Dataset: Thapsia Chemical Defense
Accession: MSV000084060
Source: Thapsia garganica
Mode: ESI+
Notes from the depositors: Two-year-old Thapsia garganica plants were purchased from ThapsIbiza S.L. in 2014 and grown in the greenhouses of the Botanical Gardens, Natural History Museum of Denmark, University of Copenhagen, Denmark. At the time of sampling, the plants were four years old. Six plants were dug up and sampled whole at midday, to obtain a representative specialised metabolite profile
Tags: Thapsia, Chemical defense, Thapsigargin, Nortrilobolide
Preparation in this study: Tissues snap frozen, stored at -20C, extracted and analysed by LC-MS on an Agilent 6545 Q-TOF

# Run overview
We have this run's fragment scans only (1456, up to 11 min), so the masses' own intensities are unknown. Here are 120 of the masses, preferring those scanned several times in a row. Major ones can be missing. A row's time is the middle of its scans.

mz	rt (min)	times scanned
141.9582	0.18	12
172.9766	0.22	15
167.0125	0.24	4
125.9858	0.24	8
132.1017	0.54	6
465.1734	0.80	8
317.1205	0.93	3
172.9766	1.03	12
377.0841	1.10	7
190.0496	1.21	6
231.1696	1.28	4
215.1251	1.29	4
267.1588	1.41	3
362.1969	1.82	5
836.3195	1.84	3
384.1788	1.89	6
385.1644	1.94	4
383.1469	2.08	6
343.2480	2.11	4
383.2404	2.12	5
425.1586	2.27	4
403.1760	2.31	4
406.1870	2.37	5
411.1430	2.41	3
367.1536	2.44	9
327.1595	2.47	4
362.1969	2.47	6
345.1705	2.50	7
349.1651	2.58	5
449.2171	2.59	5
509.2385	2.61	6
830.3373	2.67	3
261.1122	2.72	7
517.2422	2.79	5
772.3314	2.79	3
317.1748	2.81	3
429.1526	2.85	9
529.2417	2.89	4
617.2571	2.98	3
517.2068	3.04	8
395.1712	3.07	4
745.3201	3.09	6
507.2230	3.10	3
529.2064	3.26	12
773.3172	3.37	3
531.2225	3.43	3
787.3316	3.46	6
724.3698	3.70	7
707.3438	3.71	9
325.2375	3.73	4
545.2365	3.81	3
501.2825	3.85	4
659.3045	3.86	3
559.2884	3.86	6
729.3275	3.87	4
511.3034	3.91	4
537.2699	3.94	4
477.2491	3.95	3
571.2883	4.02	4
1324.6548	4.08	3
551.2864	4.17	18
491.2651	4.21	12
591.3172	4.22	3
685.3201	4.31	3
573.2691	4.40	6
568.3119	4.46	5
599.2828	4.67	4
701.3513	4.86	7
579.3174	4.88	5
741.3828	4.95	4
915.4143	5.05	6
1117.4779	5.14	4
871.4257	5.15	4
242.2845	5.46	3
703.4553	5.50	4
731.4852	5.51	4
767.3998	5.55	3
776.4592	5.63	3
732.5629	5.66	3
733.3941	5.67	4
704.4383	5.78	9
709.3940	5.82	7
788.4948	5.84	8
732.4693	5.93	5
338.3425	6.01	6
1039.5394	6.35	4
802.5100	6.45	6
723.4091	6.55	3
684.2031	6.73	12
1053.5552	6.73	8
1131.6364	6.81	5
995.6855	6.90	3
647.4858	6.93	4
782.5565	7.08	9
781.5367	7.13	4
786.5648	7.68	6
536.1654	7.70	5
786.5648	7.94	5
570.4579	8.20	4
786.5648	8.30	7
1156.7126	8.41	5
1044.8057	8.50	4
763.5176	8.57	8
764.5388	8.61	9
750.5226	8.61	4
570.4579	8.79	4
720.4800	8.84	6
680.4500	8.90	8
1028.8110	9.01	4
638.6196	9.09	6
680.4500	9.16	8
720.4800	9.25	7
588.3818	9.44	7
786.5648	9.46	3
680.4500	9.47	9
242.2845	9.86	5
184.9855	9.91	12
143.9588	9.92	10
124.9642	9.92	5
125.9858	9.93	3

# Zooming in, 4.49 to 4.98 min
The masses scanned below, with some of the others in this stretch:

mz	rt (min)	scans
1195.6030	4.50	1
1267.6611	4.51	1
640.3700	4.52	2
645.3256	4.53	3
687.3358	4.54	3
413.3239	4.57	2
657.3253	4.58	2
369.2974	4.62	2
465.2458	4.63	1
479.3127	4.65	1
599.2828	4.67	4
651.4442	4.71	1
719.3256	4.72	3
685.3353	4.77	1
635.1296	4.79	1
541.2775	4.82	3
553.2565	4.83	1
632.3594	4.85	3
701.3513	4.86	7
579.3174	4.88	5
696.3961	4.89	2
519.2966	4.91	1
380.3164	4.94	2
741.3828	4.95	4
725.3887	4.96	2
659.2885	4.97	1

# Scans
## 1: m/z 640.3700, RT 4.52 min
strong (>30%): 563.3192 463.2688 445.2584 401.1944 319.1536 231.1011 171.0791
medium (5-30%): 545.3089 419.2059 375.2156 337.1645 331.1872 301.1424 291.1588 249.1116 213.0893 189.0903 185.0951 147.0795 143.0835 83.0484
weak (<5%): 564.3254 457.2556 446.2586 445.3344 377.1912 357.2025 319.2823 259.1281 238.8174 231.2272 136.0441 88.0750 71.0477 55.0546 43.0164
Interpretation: Ion formula probably C33H54NO11+. This ion alone may not settle the call.
Annotated peaks:
m/z 563.3192 C31H47O9+ (loss of C2H7NO2)
m/z 545.3089 C31H45O8+
m/z 463.2688 C26H39O7+
m/z 445.2584 C26H37O6+
m/z 419.2059 C23H31O7+
m/z 375.2156 C22H31O5+
m/z 337.1645 C18H25O6+
m/z 331.1872 C20H27O4+
m/z 319.1536 C18H23O5+
m/z 301.1424 C18H21O4+
m/z 291.1588 C17H23O4+
m/z 249.1116 C14H17O4+
m/z 231.1011 C14H15O3+
m/z 213.0893 C14H13O2+
m/z 189.0903 C12H13O2+
m/z 185.0951 C13H13O+
m/z 171.0791 C12H11O+
m/z 147.0795 C10H11O+
m/z 83.0484 C5H7O+

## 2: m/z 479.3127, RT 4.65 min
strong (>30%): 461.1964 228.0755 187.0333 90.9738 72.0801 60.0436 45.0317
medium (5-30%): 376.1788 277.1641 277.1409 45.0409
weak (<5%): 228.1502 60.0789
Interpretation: By mass alone: 72.0801 C4H10N+, 60.0436 C2H6NO+.

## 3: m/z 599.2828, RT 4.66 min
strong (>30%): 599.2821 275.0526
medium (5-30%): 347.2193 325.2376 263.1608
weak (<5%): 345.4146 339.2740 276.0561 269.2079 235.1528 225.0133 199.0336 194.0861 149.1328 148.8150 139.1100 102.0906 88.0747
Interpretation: By mass alone: 149.1328 C11H17+, 88.0747 C4H10NO+.

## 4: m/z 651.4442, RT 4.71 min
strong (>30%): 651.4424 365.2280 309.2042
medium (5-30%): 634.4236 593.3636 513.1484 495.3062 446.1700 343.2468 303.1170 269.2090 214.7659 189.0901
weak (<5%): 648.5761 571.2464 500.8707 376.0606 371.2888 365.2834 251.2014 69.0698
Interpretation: Ion formula probably C35H64NaO9+.
Annotated peaks:
m/z 651.4424 precursor
m/z 593.3636 C31H54NaO9+ (loss of C4H10)
m/z 371.2888 C23H40NaO2+
m/z 365.2280 C19H34NaO5+
m/z 251.2014 C16H27O2+
m/z 189.0901 C12H13O2+
m/z 69.0698 C5H9+

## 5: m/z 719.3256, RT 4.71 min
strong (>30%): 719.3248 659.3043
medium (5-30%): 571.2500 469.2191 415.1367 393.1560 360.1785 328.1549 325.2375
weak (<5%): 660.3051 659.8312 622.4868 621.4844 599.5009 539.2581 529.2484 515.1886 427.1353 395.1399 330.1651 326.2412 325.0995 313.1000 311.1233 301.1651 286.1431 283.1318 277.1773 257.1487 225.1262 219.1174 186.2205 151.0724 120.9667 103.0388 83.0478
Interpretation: Ion formula probably C35H52NaO14+.
Annotated peaks:
m/z 719.3248 precursor
m/z 571.2500 C29H40NaO10+
m/z 539.2581 C29H40NaO8+
m/z 515.1886 C25H32NaO10+
m/z 427.1353 C21H24NaO8+
m/z 360.1785 C17H28O8+•
m/z 325.2375 C19H33O4+
m/z 311.1233 C17H20NaO4+
m/z 301.1651 C15H25O6+
m/z 283.1318 C18H19O3+
m/z 257.1487 C15H22NaO2+
m/z 225.1262 C16H17O+
m/z 219.1174 C17H15+
m/z 151.0724 C7H12NaO2+
m/z 103.0388 C4H7O3+
m/z 83.0478 C5H7O+

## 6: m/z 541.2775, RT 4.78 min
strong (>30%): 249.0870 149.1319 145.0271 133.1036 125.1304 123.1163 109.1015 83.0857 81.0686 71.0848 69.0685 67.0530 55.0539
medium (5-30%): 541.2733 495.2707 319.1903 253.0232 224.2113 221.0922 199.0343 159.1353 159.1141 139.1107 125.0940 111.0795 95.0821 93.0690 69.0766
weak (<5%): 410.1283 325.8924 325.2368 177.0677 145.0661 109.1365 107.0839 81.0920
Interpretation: Formula candidates: C29H42NaO8+ 0.18. By mass alone: 149.1319 C11H17+, 123.1163 C9H15+, 109.1015 C8H13+, 93.0690 C7H9+, 83.0857 C6H11+, 71.0848 C5H11+, 69.0685 C5H9+, 55.0539 C4H7+.

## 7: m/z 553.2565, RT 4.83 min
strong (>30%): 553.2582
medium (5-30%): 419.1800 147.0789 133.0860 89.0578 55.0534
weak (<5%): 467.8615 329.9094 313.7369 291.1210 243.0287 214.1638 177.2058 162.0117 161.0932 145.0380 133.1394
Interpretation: C33H38NaO6+; most likely C33H38O6 as [M+Na]+. No structure assigned. This ion alone may not settle the call.
Annotated peaks:
m/z 553.2582 precursor
m/z 419.1800 C24H28NaO5+
m/z 243.0287 C13H7O5+
m/z 161.0932 C9H14NaO+
m/z 147.0789 C10H11O+
m/z 55.0534 C4H7+

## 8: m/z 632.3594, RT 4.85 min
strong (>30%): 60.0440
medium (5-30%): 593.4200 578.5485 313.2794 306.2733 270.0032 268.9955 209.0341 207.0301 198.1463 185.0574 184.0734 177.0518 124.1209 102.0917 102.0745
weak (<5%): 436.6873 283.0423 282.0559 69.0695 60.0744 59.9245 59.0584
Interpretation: By mass alone: 102.0917 C5H12NO+, 60.0440 C2H6NO+.

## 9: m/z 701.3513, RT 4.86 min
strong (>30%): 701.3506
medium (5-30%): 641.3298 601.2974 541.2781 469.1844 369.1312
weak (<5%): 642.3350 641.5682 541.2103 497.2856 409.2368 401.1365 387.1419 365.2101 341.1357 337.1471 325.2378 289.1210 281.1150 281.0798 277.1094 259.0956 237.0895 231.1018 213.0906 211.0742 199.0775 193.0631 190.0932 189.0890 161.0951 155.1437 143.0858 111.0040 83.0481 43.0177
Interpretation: C36H54NaO12+; most likely C36H54O12 as [M+Na]+. No structure assigned.
Possible structures for C36H54O12 [M+Na]+ (probability):
0.11 CC=C(C)C(=O)OC1C(C)=C2C(C1OC(=O)CCCCCCCCC)C(C)(OC(C)=O)CC(OC(=O)CCC)C1(O)C2OC(=O)C1(C)O (in silico)
0.09 CC=C(C)C(=O)OC1C(C)=C2C(C1OC(=O)CCCCCCC)C(C)(OC(=O)CCC)CC(OC(=O)CCC)C1(O)C2OC(=O)C1(C)O
0.06 CC=C(C)C(=O)OC1C(C)=C2C(C1OC(=O)CCCCC(C)CC)C(C)(OC(C)=O)CC(OC(=O)C(C)CC)C1(O)C2OC(=O)C1(C)O
0.74 none of these
Annotated peaks:
m/z 701.3506 precursor
m/z 469.1844 C24H30NaO8+
m/z 409.2368 C26H33O4+
m/z 325.2378 C19H33O4+
m/z 281.0798 C17H13O4+
m/z 259.0956 C15H15O4+
m/z 231.1018 C14H15O3+
m/z 213.0906 C14H13O2+
m/z 211.0742 C14H11O2+
m/z 161.0951 C11H13O+
m/z 155.1437 C10H19O+
m/z 143.0858 C11H11+
m/z 111.0040 C3H4NaO3+
m/z 83.0481 C5H7O+
m/z 43.0177 C2H3O+

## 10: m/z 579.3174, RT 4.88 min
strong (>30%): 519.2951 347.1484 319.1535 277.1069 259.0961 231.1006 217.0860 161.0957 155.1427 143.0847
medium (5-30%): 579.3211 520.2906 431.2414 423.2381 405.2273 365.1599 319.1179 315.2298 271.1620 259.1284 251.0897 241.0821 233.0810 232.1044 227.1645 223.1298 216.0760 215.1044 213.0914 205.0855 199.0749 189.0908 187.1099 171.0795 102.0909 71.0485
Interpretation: C31H47O10+; most likely C31H46O10 as [M+H]+. No structure assigned.
Annotated peaks:
m/z 579.3211 precursor
m/z 519.2951 C29H43O8+ (loss of C2H4O2)
m/z 431.2414 C25H35O6+
m/z 423.2381 C23H35O7+
m/z 405.2273 C23H33O6+
m/z 365.1599 C19H25O7+
m/z 347.1484 C19H23O6+
m/z 319.1535 C18H23O5+
m/z 319.1179 C17H19O6+
m/z 315.2298 C21H31O2+
m/z 277.1069 C15H17O5+
m/z 259.0961 C15H15O4+
m/z 251.0897 C13H15O5+
m/z 233.0810 C13H13O4+
m/z 231.1006 C14H15O3+
m/z 227.1645 C13H23O3+
m/z 217.0860 C13H13O3+
m/z 215.1044 C14H15O2+
m/z 213.0914 C14H13O2+
m/z 205.0855 C12H13O3+
m/z 199.0749 C13H11O2+
m/z 189.0908 C12H13O2+
m/z 187.1099 C13H15O+
m/z 171.0795 C12H11O+
m/z 161.0957 C11H13O+
m/z 155.1427 C10H19O+
m/z 143.0847 C11H11+
m/z 71.0485 C4H7O+

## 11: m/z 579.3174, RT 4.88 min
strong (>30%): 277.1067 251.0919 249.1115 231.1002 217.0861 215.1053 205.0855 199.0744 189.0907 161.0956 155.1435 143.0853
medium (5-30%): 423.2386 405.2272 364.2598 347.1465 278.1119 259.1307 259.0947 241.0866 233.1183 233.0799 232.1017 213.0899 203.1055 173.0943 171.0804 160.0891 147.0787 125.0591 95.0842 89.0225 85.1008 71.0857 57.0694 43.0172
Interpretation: Formula candidates: C31H47O10+ 0.26. By mass alone: 155.1435 C10H19O+, 143.0853 C11H11+, 89.0225 C3H5O3+, 85.1008 C6H13+, 71.0857 C5H11+, 57.0694 C4H9+, 43.0172 C2H3O+.

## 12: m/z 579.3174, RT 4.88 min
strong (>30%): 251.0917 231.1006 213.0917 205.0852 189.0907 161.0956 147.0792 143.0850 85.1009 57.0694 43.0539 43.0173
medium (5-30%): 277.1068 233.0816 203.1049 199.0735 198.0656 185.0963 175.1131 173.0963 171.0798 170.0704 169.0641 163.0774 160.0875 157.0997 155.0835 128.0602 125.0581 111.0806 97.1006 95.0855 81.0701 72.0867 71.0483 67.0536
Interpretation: Ion formula probably C31H47O10+.
Annotated peaks:
m/z 277.1068 C15H17O5+
m/z 251.0917 C13H15O5+
m/z 233.0816 C13H13O4+
m/z 231.1006 C14H15O3+
m/z 213.0917 C14H13O2+
m/z 205.0852 C12H13O3+
m/z 203.1049 C13H15O2+
m/z 199.0735 C13H11O2+
m/z 198.0656 C13H10O2+•
m/z 189.0907 C12H13O2+
m/z 185.0963 C13H13O+
m/z 173.0963 C12H13O+
m/z 171.0798 C12H11O+
m/z 169.0641 C12H9O+
m/z 161.0956 C11H13O+
m/z 160.0875 C11H12O+•
m/z 157.0997 C12H13+
m/z 147.0792 C10H11O+
m/z 143.0850 C11H11+
m/z 125.0581 C7H9O2+
m/z 111.0806 C7H11O+
m/z 97.1006 C7H13+
m/z 95.0855 C7H11+
m/z 85.1009 C6H13+
m/z 81.0701 C6H9+
m/z 71.0483 C4H7O+
m/z 67.0536 C5H7+
m/z 57.0694 C4H9+
m/z 43.0539 C3H7+
m/z 43.0173 C2H3O+

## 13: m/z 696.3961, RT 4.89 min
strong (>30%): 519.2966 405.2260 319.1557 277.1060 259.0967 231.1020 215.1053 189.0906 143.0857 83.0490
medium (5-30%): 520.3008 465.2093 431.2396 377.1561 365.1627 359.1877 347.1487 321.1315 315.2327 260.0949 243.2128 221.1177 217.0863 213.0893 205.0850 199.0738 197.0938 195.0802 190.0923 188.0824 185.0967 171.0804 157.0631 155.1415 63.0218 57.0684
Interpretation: Elutes with scan 9, and together they fit one molecule, C36H54O12, as [M+Na]+ there and [M+NH4]+ here. So this ion is probably C36H58NO12+.
Annotated peaks:
m/z 519.2966 C29H43O8+
m/z 465.2093 C24H33O9+
m/z 431.2396 C25H35O6+
m/z 405.2260 C23H33O6+
m/z 377.1561 C20H25O7+
m/z 365.1627 C22H23NO4+•
m/z 359.1877 C14H31O10+
m/z 347.1487 C19H23O6+
m/z 321.1315 C17H21O6+
m/z 319.1557 C21H21NO2+•
m/z 315.2327 C21H31O2+
m/z 277.1060 C15H17O5+
m/z 260.0949 C7H18NO9+
m/z 259.0967 C15H15O4+
m/z 231.1020 C14H15O3+
m/z 221.1177 C13H17O3+
m/z 217.0863 C13H13O3+
m/z 215.1053 C14H15O2+
m/z 213.0893 C14H13O2+
m/z 205.0850 C12H13O3+
m/z 199.0738 C13H11O2+
m/z 195.0802 C14H11O+
m/z 189.0906 C12H13O2+
m/z 188.0824 C12H12O2+•
m/z 185.0967 C13H13O+
m/z 171.0804 C12H11O+
m/z 157.0631 C11H9O+
m/z 155.1415 C10H19O+
m/z 143.0857 C11H11+
m/z 83.0490 C5H7O+
m/z 63.0218 C5H3+

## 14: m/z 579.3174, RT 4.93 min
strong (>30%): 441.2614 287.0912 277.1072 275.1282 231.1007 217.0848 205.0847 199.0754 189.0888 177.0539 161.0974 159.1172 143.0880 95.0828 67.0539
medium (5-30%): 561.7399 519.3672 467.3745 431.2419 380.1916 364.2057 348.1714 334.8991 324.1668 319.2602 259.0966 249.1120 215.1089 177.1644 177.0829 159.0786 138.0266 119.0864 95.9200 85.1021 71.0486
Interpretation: C31H47O10+; most likely C31H46O10 as [M+H]+. No structure assigned. This scan alone may not settle the call.
Annotated peaks:
m/z 441.2614 C27H37O5+
m/z 431.2419 C25H35O6+
m/z 319.2602 C21H35O2+
m/z 287.0912 C16H15O5+
m/z 277.1072 C15H17O5+
m/z 275.1282 C16H19O4+
m/z 259.0966 C15H15O4+
m/z 249.1120 C14H17O4+
m/z 231.1007 C14H15O3+
m/z 217.0848 C13H13O3+
m/z 205.0847 C12H13O3+
m/z 199.0754 C13H11O2+
m/z 177.1644 C13H21+
m/z 177.0539 C10H9O3+
m/z 159.1172 C12H15+
m/z 71.0486 C4H7O+
m/z 67.0539 C5H7+

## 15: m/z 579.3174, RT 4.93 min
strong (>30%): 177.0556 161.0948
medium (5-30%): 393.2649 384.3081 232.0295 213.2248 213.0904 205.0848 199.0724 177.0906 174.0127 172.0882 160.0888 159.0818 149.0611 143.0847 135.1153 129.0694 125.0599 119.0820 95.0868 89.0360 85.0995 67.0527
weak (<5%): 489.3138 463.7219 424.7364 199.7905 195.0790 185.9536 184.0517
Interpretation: C31H47O10+; most likely C31H46O10 as [M+H]+. No structure assigned. This scan alone may not settle the call.
Annotated peaks:
m/z 393.2649 C23H37O5+
m/z 213.0904 C14H13O2+
m/z 205.0848 C12H13O3+
m/z 195.0790 C14H11O+
m/z 177.0906 C11H13O2+
m/z 172.0882 C12H12O+•
m/z 161.0948 C11H13O+
m/z 143.0847 C11H11+
m/z 135.1153 C10H15+
m/z 129.0694 C10H9+
m/z 125.0599 C7H9O2+

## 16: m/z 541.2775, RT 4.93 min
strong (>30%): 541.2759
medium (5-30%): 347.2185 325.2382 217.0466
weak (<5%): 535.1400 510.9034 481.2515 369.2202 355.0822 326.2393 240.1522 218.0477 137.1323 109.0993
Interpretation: Ion formula probably C29H42NaO8+.
Annotated peaks:
m/z 541.2759 precursor
m/z 481.2515 C27H38NaO6+ (loss of C2H4O2)
m/z 369.2202 C27H29O+
m/z 325.2382 C19H33O4+
m/z 217.0466 C10H10NaO4+
m/z 137.1323 C10H17+

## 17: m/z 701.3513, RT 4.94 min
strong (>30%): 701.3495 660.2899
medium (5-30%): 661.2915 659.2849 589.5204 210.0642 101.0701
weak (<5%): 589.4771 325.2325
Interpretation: Ion formula probably C36H54NaO12+. This scan alone may not settle the call.

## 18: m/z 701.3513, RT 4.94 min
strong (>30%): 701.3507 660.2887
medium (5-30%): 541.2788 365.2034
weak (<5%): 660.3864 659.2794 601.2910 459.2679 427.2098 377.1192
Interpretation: Ion formula probably C36H54NaO12+. This scan alone may not settle the call. Some main peaks are unassigned, so the spectrum may be mixed.

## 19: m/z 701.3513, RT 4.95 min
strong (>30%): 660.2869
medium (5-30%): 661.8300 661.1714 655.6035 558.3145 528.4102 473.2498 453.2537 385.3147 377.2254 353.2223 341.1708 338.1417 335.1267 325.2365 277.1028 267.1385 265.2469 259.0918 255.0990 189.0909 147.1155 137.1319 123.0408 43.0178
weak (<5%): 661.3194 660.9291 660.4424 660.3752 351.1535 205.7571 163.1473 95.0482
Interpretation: Ion formula probably C36H54NaO12+. This scan alone may not settle the call. Some main peaks are unassigned, so the spectrum may be mixed.

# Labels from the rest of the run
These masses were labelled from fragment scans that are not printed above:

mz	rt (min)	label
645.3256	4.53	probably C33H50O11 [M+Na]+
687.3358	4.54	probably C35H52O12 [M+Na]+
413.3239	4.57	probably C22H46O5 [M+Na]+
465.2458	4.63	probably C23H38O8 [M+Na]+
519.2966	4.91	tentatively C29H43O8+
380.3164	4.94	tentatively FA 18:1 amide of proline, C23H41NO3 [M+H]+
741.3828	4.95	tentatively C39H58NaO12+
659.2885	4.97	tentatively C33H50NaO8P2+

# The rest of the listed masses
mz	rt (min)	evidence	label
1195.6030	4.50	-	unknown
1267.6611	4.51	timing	probably [2M+Na]+ of the molecule that gives 645.3256 (C33H50O11)
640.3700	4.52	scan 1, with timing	probably [M+NH4]+ of the molecule that gives 645.3256 (C33H50O11)
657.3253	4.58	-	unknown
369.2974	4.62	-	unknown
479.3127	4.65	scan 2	unknown
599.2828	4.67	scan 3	unknown
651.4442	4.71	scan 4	tentatively C35H64NaO9+
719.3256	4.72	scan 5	tentatively C35H52NaO14+
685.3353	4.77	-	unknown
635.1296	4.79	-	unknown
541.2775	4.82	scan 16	tentatively C29H42NaO8+
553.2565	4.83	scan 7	probably C33H38O6 [M+Na]+
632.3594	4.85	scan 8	unknown
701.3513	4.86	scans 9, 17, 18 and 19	probably C36H54O12 [M+Na]+
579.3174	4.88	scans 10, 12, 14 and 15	probably C31H46O10 [M+H]+
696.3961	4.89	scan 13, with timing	probably [M+NH4]+ of the molecule that gives 701.3513 (C36H54O12)
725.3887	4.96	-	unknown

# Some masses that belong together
- At 4.53 min, 3 masses probably come from one molecule, C33H50O11: 645.3256 [M+Na]+, 640.3700 [M+NH4]+ and 1267.6611 [2M+Na]+.
- At 4.86 min, 2 masses probably come from one molecule, C36H54O12: 701.3513 [M+Na]+ and 696.3961 [M+NH4]+.